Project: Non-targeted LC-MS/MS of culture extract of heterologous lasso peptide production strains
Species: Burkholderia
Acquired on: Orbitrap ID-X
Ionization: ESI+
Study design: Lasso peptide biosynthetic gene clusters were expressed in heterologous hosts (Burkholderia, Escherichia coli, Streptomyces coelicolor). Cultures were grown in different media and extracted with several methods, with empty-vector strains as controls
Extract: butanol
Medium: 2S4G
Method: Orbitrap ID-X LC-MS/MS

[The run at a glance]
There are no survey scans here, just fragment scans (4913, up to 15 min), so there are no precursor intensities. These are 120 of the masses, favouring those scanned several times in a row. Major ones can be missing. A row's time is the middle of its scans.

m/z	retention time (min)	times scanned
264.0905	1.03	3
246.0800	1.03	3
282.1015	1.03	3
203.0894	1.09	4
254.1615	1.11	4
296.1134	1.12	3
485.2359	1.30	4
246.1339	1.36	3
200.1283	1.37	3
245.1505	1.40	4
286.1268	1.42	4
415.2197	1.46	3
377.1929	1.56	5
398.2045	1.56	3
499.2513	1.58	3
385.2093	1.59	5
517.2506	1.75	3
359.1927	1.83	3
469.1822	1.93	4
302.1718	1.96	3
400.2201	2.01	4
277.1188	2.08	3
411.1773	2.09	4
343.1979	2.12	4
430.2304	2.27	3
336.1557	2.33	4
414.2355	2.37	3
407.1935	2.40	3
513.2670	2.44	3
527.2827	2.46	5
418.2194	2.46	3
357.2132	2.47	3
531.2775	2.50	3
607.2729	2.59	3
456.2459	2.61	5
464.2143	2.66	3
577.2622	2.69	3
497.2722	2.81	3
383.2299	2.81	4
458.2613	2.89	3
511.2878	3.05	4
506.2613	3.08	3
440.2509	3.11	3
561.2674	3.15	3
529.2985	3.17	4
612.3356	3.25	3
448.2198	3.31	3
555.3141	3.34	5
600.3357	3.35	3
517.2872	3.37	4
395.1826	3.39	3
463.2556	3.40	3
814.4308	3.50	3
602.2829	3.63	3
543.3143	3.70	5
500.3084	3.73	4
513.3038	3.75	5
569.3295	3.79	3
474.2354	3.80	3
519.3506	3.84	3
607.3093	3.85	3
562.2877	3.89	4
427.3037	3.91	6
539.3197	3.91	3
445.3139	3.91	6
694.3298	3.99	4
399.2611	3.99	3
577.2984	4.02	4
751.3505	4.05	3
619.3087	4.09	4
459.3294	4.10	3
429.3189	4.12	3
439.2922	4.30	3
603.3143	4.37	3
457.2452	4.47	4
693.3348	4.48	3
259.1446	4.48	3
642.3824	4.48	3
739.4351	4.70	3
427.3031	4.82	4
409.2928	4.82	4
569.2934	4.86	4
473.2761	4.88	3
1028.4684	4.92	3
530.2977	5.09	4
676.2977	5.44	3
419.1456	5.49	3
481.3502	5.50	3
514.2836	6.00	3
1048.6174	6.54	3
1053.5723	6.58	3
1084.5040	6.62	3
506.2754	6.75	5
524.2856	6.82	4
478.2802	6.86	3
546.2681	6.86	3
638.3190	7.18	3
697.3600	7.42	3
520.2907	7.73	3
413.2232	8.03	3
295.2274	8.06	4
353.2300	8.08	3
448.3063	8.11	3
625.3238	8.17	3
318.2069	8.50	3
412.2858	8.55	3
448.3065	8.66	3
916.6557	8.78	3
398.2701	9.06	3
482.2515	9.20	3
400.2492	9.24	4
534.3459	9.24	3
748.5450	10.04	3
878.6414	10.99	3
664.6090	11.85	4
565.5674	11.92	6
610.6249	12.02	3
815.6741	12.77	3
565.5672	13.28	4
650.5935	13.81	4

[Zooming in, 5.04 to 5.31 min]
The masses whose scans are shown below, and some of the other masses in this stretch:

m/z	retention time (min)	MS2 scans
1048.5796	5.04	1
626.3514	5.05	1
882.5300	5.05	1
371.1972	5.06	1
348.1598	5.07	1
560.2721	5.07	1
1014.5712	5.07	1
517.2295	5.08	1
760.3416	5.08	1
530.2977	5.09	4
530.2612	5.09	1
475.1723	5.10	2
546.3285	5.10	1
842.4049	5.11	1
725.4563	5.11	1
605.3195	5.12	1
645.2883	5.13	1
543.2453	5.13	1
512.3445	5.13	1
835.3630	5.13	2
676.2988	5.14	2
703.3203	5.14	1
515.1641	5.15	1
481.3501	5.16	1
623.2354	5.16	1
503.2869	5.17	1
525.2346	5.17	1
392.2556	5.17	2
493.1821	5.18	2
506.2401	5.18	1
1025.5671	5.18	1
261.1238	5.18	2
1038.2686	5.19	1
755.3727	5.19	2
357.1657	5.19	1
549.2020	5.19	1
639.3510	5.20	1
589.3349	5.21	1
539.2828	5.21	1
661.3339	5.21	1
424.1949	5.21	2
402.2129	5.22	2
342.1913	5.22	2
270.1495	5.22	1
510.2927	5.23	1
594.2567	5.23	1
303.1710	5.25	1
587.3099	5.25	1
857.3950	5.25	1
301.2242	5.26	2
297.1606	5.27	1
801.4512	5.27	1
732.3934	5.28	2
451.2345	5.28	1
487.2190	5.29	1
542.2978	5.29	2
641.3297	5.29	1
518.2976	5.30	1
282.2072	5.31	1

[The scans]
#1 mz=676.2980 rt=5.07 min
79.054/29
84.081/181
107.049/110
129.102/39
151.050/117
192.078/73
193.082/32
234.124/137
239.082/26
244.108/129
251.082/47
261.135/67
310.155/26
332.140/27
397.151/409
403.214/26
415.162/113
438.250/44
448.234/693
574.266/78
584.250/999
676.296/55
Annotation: Fragments with one fitting formula: 107.049 C7H7O+, 84.081 C5H10N+.

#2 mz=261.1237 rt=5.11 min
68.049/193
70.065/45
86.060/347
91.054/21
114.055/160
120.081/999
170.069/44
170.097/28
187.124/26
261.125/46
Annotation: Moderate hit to cyclo(Phe-4-Hyp), N12CC(O)CC1C(=O)NC(Cc1ccccc1)C2=O; C14H16N2O3 as [M+H]+. The formula is firmer than the structure. Alternative with the same formula: cyclo(-L-Phe-D-6-Hyp) (O=C1C(Cc2ccccc2)NC(=O)C2(O)CCCN12). Class: Carboxylic acids and derivatives.
Assigned peaks: 68.049 = C4H6N+; 70.065 = C4H8N+; 86.060 = C4H8NO+; 91.054 = C7H7+; 114.055 = C5H8NO2+; 120.081 = C8H10N+; 187.124 = C12H15N2+; 261.125 = C14H17N2O3+ precursor

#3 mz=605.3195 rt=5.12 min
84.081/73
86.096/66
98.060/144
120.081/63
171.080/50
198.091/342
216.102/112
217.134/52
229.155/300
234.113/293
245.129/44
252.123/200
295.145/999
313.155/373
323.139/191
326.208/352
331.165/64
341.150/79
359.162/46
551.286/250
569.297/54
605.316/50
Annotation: Neutral losses: 3 H2O to 551.286. Fragments with one fitting formula: 120.081 C8H10N+, 98.060 C5H8NO+, 86.096 C5H12N+, 84.081 C5H10N+. Formula candidates: C30H45N4O9+, score 0.29.

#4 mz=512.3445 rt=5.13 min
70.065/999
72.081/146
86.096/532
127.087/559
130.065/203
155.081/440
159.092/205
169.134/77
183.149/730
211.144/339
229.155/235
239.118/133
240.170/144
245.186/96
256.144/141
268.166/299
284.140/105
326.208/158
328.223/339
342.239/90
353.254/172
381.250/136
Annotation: Likely formula C25H45N5O6 ([M+H]+, ion C25H46N5O6+). Class: Polypeptides.
Assigned peaks: 70.065 = C4H8N+; 72.081 = C4H10N+; 86.096 = C5H12N+; 127.087 = C6H11N2O+; 130.065 = C9H8N+; 155.081 = C7H11N2O2+; 159.092 = C10H11N2+; 169.134 = C9H17N2O+; 183.149 = C10H19N2O+; 211.144 = C11H19N2O2+; 229.155 = C11H21N2O3+; 239.118 = C15H15N2O+; 240.170 = C12H22N3O2+; 245.186 = C12H25N2O3+; 256.144 = C15H18N3O+; 268.166 = C13H22N3O3+; 326.208 = C16H28N3O4+; 328.223 = C16H30N3O4+; 342.239 = C17H32N3O4+; 353.254 = C18H33N4O3+; 381.250 = C19H33N4O4+

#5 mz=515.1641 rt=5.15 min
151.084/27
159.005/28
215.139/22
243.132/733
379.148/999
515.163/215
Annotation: Likely formula C23H28N2O10 ([M+Na]+, ion C23H28N2NaO10+).
Chance of each structure for C23H28N2O10 [M+Na]+: O=C(NCCCCC(NC(=O)c1cccc(O)c1O)C(=O)OCC(O)CO)c1cccc(O)c1O (in silico), p=17%; not listed, p=83%
Assigned peaks: 243.132 = C9H20N2NaO4+; 379.148 = C16H24N2NaO7+; 515.163 = C23H28N2NaO10+ precursor

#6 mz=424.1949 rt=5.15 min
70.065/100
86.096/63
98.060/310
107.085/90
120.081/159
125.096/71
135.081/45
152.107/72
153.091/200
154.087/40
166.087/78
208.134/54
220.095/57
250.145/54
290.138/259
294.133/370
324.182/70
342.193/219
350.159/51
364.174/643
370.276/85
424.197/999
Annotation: Neutral losses: C2H4O2 to 364.174. Fragments with one fitting formula: 166.087 C9H12NO2+, 154.087 C8H12NO2+, 152.107 C9H14NO+, 135.081 C9H11O+, 125.096 C8H13O+, 120.081 C8H10N+, 107.085 C8H11+, 98.060 C5H8NO+, 86.096 C5H12N+, 70.065 C4H8N+. Formula candidates: C19H31NNaO8+, score 0.21.

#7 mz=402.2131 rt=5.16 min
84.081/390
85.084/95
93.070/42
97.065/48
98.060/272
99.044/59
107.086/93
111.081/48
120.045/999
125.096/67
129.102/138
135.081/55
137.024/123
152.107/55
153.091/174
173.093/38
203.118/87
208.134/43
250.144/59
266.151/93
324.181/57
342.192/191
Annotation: Tentative composition C19H32NO8+. A better scan would help confirm this.
Assigned peaks: 84.081 = C5H10N+; 93.070 = C7H9+; 97.065 = C6H9O+; 98.060 = C5H8NO+; 99.044 = C5H7O2+; 107.086 = C8H11+; 111.081 = C7H11O+; 120.045 = C7H6NO+; 125.096 = C8H13O+; 135.081 = C9H11O+; 137.024 = C7H5O3+; 152.107 = C9H14NO+; 153.091 = C9H13O2+; 208.134 = C12H18NO2+; 250.144 = C14H20NO3+; 324.181 = C17H26NO5+; 342.192 = C17H28NO6+

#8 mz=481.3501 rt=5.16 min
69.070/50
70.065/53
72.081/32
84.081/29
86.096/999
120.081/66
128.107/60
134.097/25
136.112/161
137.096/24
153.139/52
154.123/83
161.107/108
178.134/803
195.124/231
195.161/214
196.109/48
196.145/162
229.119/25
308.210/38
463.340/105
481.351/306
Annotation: Likely formula C24H44N6O4 ([M+H]+, ion C24H45N6O4+). Class: Carboxylic acids and derivatives.
Assigned peaks: 69.070 = C5H9+; 70.065 = C4H8N+; 86.096 = C5H12N+; 120.081 = C8H10N+; 128.107 = C7H14NO+; 136.112 = C9H14N+; 153.139 = C9H17N2+; 154.123 = C9H16NO+; 161.107 = C10H13N2+; 178.134 = C10H16N3+; 195.124 = C9H15N4O+; 195.161 = C10H19N4+; 196.109 = C9H14N3O2+; 196.145 = C10H18N3O+; 463.340 = C24H43N6O3+; 481.351 = C24H45N6O4+ precursor

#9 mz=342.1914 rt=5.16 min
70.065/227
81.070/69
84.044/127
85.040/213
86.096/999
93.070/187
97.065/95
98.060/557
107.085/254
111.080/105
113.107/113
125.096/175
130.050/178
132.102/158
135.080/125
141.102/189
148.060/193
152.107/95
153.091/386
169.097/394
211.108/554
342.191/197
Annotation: Likely formula C17H27NO6 ([M+H]+, ion C17H28NO6+).
Assigned peaks: 70.065 = C4H8N+; 81.070 = C6H9+; 84.044 = C4H6NO+; 86.096 = C5H12N+; 93.070 = C7H9+; 97.065 = C6H9O+; 98.060 = C5H8NO+; 107.085 = C8H11+; 111.080 = C7H11O+; 125.096 = C8H13O+; 130.050 = C5H8NO3+; 132.102 = C6H14NO2+; 135.080 = C9H11O+; 148.060 = C5H10NO4+; 152.107 = C9H14NO+; 153.091 = C9H13O2+; 342.191 = C17H28NO6+ precursor

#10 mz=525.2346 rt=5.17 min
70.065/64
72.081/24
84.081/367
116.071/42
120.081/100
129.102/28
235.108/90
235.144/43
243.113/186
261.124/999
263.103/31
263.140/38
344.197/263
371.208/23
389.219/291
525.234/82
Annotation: Fragments with one fitting formula: 120.081 C8H10N+, 84.081 C5H10N+, 70.065 C4H8N+. Formula candidates: C27H33N4O7+, score 0.28.

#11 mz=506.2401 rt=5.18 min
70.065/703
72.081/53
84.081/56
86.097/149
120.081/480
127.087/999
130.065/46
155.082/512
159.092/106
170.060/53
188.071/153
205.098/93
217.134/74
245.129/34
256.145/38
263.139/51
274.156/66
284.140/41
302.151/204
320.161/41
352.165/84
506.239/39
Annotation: Likely formula C27H31N5O5 ([M+H]+, ion C27H32N5O5+). Class: Polypeptides.
Chance of each structure for C27H31N5O5 [M+H]+: NCC(=O)N1CCCC1C(=O)NC(Cc1c[nH]c2ccccc12)C(=O)NC(Cc1ccccc1)C(=O)O (in silico), p=19%; not listed, p=81%
Assigned peaks: 70.065 = C4H8N+; 72.081 = C4H10N+; 84.081 = C5H10N+; 86.097 = C5H12N+; 120.081 = C8H10N+; 127.087 = C6H11N2O+; 130.065 = C9H8N+; 155.082 = C7H11N2O2+; 159.092 = C10H11N2+; 170.060 = C11H8NO+; 188.071 = C11H10NO2+; 205.098 = C11H13N2O2+; 217.134 = C13H17N2O+; 263.139 = C14H19N2O3+; 274.156 = C15H20N3O2+; 284.140 = C16H18N3O2+; 302.151 = C16H20N3O3+; 320.161 = C16H22N3O4+; 352.165 = C20H22N3O3+; 506.239 = C27H32N5O5+ precursor

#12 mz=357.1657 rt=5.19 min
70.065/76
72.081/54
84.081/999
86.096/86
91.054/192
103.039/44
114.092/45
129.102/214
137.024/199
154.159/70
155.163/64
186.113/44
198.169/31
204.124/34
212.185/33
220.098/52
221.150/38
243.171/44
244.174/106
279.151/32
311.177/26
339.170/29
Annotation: Formula candidates: C16H25N2O7+, score 0.51. If right, neutral C16H24N2O7, [M+H]+. Under C16H25N2O7+: fragment formulas: 243.171 C12H23N2O3+, 220.098 C12H14NO3+, 186.113 C9H16NO3+, 154.159 C10H20N+, 137.024 C7H5O3+, 129.102 C6H13N2O+, 114.092 C6H12NO+, 103.039 C4H7O3+, 91.054 C7H7+, 86.096 C5H12N+, 84.081 C5H10N+, 72.081 C4H10N+, 70.065 C4H8N+.

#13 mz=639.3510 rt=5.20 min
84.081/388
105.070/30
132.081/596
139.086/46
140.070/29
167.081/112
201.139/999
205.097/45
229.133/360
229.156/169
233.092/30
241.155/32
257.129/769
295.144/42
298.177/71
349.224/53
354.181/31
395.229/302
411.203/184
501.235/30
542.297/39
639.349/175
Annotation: Likely formula C33H46N6O7 ([M+H]+, ion C33H47N6O7+).
Assigned peaks: 84.081 = C5H10N+; 132.081 = C9H10N+; 139.086 = C7H11N2O+; 167.081 = C8H11N2O2+; 201.139 = C13H17N2+; 205.097 = C11H13N2O2+; 229.133 = C14H17N2O+; 229.156 = C11H21N2O3+; 257.129 = C15H17N2O2+; 295.144 = C18H19N2O2+; 298.177 = C14H24N3O4+; 395.229 = C19H31N4O5+; 411.203 = C22H27N4O4+; 639.349 = C33H47N6O7+ precursor

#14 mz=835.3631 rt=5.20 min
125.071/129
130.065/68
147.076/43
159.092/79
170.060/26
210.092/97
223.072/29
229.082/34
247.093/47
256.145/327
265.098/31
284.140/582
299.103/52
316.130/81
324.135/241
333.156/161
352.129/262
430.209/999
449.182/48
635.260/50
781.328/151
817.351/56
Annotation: Fragments with one fitting formula: 159.092 C10H11N2+, 130.065 C9H8N+, 125.071 C6H9N2O+.

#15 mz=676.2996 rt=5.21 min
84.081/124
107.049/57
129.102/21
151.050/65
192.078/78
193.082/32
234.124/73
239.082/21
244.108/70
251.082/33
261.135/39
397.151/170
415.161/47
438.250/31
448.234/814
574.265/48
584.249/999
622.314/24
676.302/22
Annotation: Fragments with one fitting formula: 107.049 C7H7O+, 84.081 C5H10N+.

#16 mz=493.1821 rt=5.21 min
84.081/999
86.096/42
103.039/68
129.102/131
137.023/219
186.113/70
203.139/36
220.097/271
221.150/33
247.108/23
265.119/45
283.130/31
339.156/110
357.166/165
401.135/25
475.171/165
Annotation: Elutes with scan 5, and the two masses fit one molecule, C23H28N2O10, as [M+Na]+ there and [M+H]+ here. The ion is then C23H29N2O10+.
Chance of each structure for C23H28N2O10 [M+H]+: O=C(NCCCCC(NC(=O)c1cccc(O)c1O)C(=O)OCC(O)CO)c1cccc(O)c1O (in silico), p=13%; O=C(NCCCCC(NC(=O)c1cccc(O)c1O)C(=O)OC(CO)CO)c1cccc(O)c1O (in silico), p=3%; not listed, p=84%
Assigned peaks: 84.081 = C5H10N+; 86.096 = C5H12N+; 103.039 = C4H7O3+; 129.102 = C6H13N2O+; 137.023 = C7H5O3+; 186.113 = C9H16NO3+; 220.097 = C12H14NO3+; 265.119 = C13H17N2O4+; 339.156 = C16H23N2O6+; 357.166 = C16H25N2O7+; 475.171 = C23H27N2O9+

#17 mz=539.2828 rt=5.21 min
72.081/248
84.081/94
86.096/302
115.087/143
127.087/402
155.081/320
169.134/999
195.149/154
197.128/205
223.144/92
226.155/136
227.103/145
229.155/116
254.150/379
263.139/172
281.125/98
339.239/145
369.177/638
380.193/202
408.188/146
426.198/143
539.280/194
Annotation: Likely formula C24H38N6O8 ([M+H]+, ion C24H39N6O8+). Class: Carboxylic acids and derivatives.
Assigned peaks: 72.081 = C4H10N+; 84.081 = C5H10N+; 86.096 = C5H12N+; 115.087 = C5H11N2O+; 127.087 = C6H11N2O+; 155.081 = C7H11N2O2+; 169.134 = C9H17N2O+; 195.149 = C11H19N2O+; 197.128 = C10H17N2O2+; 223.144 = C12H19N2O2+; 226.155 = C11H20N3O2+; 227.103 = C10H15N2O4+; 229.155 = C11H21N2O3+; 254.150 = C12H20N3O3+; 263.139 = C14H19N2O3+; 281.125 = C12H17N4O4+; 369.177 = C16H25N4O6+; 380.193 = C17H26N5O5+; 408.188 = C18H26N5O6+; 426.198 = C18H28N5O7+; 539.280 = C24H39N6O8+ precursor

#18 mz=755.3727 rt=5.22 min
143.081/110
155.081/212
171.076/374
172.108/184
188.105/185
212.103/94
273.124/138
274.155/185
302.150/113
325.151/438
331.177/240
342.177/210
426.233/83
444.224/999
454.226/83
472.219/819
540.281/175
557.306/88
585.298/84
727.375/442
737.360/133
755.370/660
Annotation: Neutral losses: H2O to 737.360, CO to 727.375. Fragments with one fitting formula: 172.108 C7H14N3O2+, 171.076 C7H11N2O3+, 155.081 C7H11N2O2+, 143.081 C6H11N2O2+.

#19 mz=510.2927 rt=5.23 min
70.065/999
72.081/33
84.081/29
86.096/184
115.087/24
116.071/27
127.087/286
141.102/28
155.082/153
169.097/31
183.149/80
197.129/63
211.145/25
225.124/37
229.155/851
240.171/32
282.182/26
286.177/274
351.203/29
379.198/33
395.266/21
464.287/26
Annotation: Likely formula C24H39N5O7 ([M+H]+, ion C24H40N5O7+). Class: Polypeptides.
Assigned peaks: 70.065 = C4H8N+; 86.096 = C5H12N+; 127.087 = C6H11N2O+; 155.082 = C7H11N2O2+; 183.149 = C10H19N2O+; 197.129 = C10H17N2O2+; 229.155 = C11H21N2O3+; 286.177 = C13H24N3O4+

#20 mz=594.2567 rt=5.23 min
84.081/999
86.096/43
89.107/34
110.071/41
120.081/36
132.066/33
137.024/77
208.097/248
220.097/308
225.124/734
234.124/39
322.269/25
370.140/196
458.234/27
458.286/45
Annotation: Tentative composition C30H36N5O8+.
Assigned peaks: 84.081 = C5H10N+; 86.096 = C5H12N+; 110.071 = C5H8N3+; 137.024 = C7H5O3+; 208.097 = C11H14NO3+; 220.097 = C12H14NO3+; 225.124 = C11H17N2O3+; 370.140 = C19H20N3O5+

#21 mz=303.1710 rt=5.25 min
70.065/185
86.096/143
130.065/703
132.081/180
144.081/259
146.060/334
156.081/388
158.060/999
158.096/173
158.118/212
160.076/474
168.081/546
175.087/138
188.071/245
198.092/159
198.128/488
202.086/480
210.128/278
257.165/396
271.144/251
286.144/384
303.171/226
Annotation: Likely formula C17H22N2O3 ([M+H]+, ion C17H23N2O3+).
Assigned peaks: 70.065 = C4H8N+; 86.096 = C5H12N+; 130.065 = C9H8N+; 132.081 = C9H10N+; 144.081 = C10H10N+; 146.060 = C9H8NO+; 156.081 = C11H10N+; 158.060 = C10H8NO+; 158.096 = C11H12N+; 158.118 = C8H16NO2+; 160.076 = C10H10NO+; 168.081 = C12H10N+; 175.087 = C10H11N2O+; 188.071 = C11H10NO2+; 198.092 = C13H12NO+; 198.128 = C14H16N+; 202.086 = C12H12NO2+; 210.128 = C15H16N+; 257.165 = C16H21N2O+; 271.144 = C16H19N2O2+; 286.144 = C17H20NO3+; 303.171 = C17H23N2O3+ precursor

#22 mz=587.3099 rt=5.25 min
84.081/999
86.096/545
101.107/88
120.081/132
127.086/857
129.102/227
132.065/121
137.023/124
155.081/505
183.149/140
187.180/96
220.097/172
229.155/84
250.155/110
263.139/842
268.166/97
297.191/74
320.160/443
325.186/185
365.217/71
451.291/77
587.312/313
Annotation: Fragments with one fitting formula: 155.081 C7H11N2O2+, 132.065 C5H10NO3+, 129.102 C6H13N2O+, 127.086 C6H11N2O+, 120.081 C8H10N+, 101.107 C5H13N2+, 86.096 C5H12N+, 84.081 C5H10N+.

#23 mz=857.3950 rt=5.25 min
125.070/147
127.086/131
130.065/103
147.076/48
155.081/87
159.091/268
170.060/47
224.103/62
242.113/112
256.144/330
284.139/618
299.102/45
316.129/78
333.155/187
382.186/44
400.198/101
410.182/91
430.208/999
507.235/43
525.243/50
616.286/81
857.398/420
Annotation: Fragments with one fitting formula: 159.091 C10H11N2+, 130.065 C9H8N+.

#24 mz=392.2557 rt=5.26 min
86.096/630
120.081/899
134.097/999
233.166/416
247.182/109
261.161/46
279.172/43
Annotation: [M+H]+ of C21H33N3O4; a weak lead is Phe-Leu-Ile, CCC(C)C(NC(=O)C(CC(C)C)NC(=O)C(N)Cc1ccccc1)C(=O)O or something close to it. A better scan would help confirm this.
Assigned peaks: 86.096 = C5H12N+; 120.081 = C8H10N+; 134.097 = C9H12N+; 233.166 = C14H21N2O+; 247.182 = C15H23N2O+

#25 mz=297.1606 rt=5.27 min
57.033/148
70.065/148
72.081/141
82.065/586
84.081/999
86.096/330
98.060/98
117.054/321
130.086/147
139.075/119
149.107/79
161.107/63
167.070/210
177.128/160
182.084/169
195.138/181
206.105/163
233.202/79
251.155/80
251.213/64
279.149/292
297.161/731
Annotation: Likely formula C18H20N2O2 ([M+H]+, ion C18H21N2O2+).
Assigned peaks: 57.033 = C3H5O+; 70.065 = C4H8N+; 72.081 = C4H10N+; 82.065 = C5H8N+; 84.081 = C5H10N+; 86.096 = C5H12N+; 98.060 = C5H8NO+; 130.086 = C6H12NO2+; 139.075 = C8H11O2+; 149.107 = C9H13N2+; 161.107 = C10H13N2+; 177.128 = C12H17O+; 182.084 = C12H10N2+•; 206.105 = C11H14N2O2+•; 251.155 = C17H19N2+; 279.149 = C18H19N2O+; 297.161 = C18H21N2O2+ precursor

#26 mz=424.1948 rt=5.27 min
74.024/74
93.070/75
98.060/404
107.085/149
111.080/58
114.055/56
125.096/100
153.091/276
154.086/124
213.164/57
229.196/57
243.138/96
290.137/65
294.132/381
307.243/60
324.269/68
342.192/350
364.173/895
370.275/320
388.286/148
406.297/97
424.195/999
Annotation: Composition C19H31NNaO8+; not identified further. Another ion of the same compound would help confirm this.
Assigned peaks: 74.024 = C2H4NO2+; 93.070 = C7H9+; 98.060 = C5H8NO+; 107.085 = C8H11+; 111.080 = C7H11O+; 114.055 = C5H8NO2+; 125.096 = C8H13O+; 153.091 = C9H13O2+; 154.086 = C8H12NO2+; 213.164 = C16H21+; 229.196 = C17H25+; 243.138 = C16H19O2+; 290.137 = C14H21NNaO4+; 294.132 = C13H21NNaO5+; 342.192 = C17H28NO6+; 364.173 = C17H27NNaO6+; 424.195 = C19H31NNaO8+ precursor

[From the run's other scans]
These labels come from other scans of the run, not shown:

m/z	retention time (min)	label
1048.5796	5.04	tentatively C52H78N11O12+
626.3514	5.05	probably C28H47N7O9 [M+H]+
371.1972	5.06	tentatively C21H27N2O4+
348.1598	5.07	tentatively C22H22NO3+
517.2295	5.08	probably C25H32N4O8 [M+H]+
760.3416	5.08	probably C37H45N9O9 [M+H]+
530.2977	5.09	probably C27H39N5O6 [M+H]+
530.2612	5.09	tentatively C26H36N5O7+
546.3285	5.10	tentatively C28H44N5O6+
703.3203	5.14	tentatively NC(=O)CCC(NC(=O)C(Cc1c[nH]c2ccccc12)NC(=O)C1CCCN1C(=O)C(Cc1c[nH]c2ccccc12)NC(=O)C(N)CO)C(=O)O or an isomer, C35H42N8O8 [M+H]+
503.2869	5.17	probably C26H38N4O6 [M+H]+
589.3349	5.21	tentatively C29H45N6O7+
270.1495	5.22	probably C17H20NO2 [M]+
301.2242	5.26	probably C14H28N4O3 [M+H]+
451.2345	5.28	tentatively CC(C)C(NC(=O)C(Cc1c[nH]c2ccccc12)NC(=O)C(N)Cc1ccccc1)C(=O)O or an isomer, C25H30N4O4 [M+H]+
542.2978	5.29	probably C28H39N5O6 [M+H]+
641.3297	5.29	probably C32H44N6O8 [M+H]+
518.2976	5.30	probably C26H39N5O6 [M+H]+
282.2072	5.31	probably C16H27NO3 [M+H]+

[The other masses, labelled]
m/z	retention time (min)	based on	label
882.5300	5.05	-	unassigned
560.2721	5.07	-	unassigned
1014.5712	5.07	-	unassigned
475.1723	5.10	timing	probably [M+H-H2O]+ of the molecule that gives 493.1821 (C23H28N2O10)
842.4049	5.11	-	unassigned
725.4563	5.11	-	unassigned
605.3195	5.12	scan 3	unassigned
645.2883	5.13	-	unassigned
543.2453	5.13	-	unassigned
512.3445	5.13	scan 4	probably C25H45N5O6 [M+H]+
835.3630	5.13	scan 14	unassigned
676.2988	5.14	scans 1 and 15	unassigned
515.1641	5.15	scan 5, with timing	probably [M+Na]+ of the molecule that gives 493.1821 (C23H28N2O10)
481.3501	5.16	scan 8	probably C24H44N6O4 [M+H]+
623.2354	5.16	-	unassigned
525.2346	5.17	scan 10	unassigned
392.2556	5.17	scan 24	tentatively Phe-Leu-Ile or an isomer, C21H33N3O4 [M+H]+
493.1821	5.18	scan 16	probably C23H28N2O10 [M+H]+
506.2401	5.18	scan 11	probably C27H31N5O5 [M+H]+
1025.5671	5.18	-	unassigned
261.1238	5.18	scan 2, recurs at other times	tentatively cyclo(Phe-4-Hyp) or an isomer, C14H16N2O3 [M+H]+ (perhaps background, or a peak's tail)
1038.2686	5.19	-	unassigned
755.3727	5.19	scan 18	unassigned
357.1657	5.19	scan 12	unassigned
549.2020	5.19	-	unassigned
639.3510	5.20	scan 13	probably C33H46N6O7 [M+H]+
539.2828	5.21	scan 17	probably C24H38N6O8 [M+H]+
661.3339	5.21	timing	probably [M+Na]+ of the molecule that gives 639.3510 (C33H46N6O7)
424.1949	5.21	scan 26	probably C19H31NNaO8+
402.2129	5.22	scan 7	tentatively C19H32NO8+
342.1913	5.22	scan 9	probably C17H27NO6 [M+H]+
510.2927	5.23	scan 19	probably C24H39N5O7 [M+H]+
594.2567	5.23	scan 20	tentatively C30H36N5O8+
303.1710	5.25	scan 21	probably C17H22N2O3 [M+H]+
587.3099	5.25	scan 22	unassigned
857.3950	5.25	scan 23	unassigned
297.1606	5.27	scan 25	probably C18H20N2O2 [M+H]+
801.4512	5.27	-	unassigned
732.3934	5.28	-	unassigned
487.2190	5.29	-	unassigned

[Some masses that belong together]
- At 5.18 min, 3 masses probably come from one molecule, C23H28N2O10: 493.1821 [M+H]+, 515.1641 [M+Na]+ and 475.1723 [M+H-H2O]+.
- At 5.20 min, 2 masses probably come from one molecule, C33H46N6O7: 639.3510 [M+H]+ and 661.3339 [M+Na]+.